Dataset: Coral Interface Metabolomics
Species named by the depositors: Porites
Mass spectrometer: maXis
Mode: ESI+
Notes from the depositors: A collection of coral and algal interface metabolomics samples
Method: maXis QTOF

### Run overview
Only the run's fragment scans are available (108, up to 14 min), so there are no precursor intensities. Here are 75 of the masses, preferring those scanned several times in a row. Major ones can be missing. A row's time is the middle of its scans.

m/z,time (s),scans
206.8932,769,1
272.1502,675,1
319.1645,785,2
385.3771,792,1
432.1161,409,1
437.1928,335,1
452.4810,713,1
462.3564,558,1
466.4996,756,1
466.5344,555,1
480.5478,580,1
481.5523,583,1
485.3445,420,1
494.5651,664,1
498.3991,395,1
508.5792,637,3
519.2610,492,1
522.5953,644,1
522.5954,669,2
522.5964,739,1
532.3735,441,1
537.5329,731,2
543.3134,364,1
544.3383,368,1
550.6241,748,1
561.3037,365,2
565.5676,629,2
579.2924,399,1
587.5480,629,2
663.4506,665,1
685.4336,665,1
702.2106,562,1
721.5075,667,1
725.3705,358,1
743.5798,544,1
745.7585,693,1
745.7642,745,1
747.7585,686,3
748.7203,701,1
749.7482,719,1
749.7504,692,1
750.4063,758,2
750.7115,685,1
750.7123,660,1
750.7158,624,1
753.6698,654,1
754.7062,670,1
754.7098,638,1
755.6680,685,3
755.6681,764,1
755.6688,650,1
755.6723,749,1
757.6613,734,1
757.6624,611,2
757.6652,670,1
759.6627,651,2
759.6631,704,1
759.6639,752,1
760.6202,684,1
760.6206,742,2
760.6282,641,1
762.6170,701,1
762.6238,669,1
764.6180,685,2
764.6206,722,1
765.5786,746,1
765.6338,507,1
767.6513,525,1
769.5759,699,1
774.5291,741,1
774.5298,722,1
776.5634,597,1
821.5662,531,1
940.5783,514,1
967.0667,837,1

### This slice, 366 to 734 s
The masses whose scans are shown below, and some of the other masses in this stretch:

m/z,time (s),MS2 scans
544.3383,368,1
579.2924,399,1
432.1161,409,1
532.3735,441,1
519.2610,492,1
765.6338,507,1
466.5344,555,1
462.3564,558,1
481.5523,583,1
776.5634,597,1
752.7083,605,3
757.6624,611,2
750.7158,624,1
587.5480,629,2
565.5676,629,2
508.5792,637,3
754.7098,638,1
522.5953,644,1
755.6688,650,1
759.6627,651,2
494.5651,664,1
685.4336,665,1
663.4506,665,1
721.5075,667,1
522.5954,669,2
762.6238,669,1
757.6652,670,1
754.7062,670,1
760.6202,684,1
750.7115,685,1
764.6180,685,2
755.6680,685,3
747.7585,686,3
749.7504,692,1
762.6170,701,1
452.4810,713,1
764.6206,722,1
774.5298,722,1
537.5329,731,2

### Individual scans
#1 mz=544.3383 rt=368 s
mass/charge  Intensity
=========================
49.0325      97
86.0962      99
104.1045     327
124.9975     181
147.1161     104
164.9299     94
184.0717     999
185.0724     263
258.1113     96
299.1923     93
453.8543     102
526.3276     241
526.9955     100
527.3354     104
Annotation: Ion formula C28H51NO7P+; adduct and structure open.

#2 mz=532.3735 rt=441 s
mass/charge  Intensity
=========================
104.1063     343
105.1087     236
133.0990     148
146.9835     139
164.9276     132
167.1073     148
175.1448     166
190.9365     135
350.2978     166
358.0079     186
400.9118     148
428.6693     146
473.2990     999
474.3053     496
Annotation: Tentatively the lipid LPC O-18:0 (C26H56NO6P, [M+Na]+).

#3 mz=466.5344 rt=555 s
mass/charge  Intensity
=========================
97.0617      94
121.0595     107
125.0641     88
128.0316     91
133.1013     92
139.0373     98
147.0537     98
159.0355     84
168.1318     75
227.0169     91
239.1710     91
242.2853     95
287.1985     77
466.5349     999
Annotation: Tentative composition C32H68N+.

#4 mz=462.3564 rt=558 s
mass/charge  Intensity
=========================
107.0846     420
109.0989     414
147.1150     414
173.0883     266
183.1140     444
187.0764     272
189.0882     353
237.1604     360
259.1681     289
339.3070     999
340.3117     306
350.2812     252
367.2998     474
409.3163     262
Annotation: Tentative composition C28H48NO4+. Much of the strong signal is not assigned to this ion.

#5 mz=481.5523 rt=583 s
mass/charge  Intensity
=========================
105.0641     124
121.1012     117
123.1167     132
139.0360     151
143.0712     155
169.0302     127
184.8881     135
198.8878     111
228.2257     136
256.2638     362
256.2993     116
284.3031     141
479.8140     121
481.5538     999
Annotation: Formula: undetermined. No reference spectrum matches.

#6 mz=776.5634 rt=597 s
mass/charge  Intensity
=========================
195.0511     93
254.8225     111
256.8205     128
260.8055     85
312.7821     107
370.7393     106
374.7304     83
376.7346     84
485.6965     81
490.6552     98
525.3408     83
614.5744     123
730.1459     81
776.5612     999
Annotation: Tentative composition C43H79NNaO9+. This ion alone may not settle the call.

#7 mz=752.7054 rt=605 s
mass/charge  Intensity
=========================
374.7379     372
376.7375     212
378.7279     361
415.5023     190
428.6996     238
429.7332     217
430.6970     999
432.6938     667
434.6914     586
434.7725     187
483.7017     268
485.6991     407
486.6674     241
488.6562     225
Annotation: Formula: undetermined. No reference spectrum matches.

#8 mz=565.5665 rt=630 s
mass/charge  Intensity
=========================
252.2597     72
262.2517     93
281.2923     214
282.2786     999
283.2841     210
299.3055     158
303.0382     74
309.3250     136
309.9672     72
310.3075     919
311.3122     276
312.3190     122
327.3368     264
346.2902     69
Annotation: Ion formula C36H73N2O2+; adduct and structure open. This scan alone may not settle the call.

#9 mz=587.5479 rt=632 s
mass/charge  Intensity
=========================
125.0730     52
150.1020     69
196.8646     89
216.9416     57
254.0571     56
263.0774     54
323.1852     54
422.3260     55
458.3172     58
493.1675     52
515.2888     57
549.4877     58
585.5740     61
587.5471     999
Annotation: Tentative composition C36H72N2NaO2+. This ion alone may not settle the call.

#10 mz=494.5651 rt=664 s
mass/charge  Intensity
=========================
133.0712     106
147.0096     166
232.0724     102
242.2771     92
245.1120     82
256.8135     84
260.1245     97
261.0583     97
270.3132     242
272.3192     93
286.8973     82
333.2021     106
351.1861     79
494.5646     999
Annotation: Tentative composition C34H72N+.

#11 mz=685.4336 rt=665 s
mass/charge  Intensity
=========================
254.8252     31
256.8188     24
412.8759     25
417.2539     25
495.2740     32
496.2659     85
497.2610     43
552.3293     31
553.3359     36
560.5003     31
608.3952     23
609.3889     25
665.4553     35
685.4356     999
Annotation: Ion formula C42H63NaO4P+; adduct and structure open. This ion alone may not settle the call.

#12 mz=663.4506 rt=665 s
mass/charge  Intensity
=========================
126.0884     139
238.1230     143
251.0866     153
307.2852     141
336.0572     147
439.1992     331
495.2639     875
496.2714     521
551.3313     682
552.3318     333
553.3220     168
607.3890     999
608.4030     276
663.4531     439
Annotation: Tentatively Tris(2,4-di-tert-butylphenyl)phosphate, CC(C)(C)c1ccc(OP(=O)(Oc2ccc(C(C)(C)C)cc2C(C)(C)C)Oc2ccc(C(C)(C)C)cc2C(C)(C)C)c(C(C)(C)C)c1 or a related isomer (C42H63O4P, [M+H]+).

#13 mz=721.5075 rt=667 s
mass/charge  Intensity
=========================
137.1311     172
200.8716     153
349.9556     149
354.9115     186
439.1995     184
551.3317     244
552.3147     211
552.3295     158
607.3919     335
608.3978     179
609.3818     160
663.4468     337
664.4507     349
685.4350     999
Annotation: Tentative composition C44H70N2O4P+. This ion alone may not settle the call. Much of the strong signal is not assigned to this ion.

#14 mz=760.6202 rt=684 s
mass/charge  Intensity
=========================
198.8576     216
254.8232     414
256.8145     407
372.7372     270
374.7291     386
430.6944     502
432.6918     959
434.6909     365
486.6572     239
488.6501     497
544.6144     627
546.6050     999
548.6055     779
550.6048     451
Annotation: Tentative composition C43H87NO7P+. Much of the strong signal is not assigned to this ion.

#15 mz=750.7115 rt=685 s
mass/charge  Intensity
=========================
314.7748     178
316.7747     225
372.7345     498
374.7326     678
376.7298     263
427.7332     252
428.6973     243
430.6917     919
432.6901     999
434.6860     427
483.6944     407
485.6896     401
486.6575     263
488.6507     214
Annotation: Tentative composition C51H92NO2+. Much of the strong signal is not assigned to this ion.

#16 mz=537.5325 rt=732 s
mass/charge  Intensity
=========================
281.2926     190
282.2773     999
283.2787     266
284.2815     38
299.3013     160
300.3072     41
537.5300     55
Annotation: Tentative composition C34H69N2O2+. This scan alone may not settle the call.

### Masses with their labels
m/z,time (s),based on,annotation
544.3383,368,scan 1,probably C28H51NO7P+
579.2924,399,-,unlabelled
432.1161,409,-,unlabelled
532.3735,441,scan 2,"tentatively LPC O-18:0, C26H56NO6P [M+Na]+"
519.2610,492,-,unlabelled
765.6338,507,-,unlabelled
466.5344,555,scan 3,tentatively C32H68N+
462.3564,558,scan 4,tentatively C28H48NO4+ (the spectrum may be mixed)
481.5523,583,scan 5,unlabelled
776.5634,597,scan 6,tentatively C43H79NNaO9+
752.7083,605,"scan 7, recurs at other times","unlabelled (perhaps background, or a peak's tail)"
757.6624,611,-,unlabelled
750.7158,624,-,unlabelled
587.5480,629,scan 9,tentatively C36H72N2NaO2+
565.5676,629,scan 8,probably C36H73N2O2+
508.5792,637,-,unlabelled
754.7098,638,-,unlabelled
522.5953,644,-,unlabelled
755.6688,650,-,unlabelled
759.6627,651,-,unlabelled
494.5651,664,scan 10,tentatively C34H72N+
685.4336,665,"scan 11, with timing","probably [M+Na]+ of the molecule that gives 663.4506 (tentatively Tris(2,4-di-tert-butylphenyl)phosphate or an isomer), usually a lab contaminant"
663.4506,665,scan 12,"tentatively Tris(2,4-di-tert-butylphenyl)phosphate or an isomer, C42H63O4P [M+H]+, usually a lab contaminant"
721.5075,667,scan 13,tentatively C44H70N2O4P+ (the spectrum may be mixed)
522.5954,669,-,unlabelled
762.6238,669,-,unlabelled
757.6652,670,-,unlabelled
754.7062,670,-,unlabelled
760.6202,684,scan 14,tentatively C43H87NO7P+ (the spectrum may be mixed)
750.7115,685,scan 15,tentatively C51H92NO2+ (the spectrum may be mixed)
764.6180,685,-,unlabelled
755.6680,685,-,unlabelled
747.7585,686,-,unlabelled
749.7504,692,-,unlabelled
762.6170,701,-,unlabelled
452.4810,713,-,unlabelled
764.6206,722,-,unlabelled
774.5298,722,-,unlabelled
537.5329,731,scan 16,tentatively C34H69N2O2+

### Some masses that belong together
- At 665 s, 2 masses probably come from one molecule, tentatively Tris(2,4-di-tert-butylphenyl)phosphate or an isomer (C42H63O4P), usually a lab contaminant: 663.4506 [M+H]+ and 685.4336 [M+Na]+.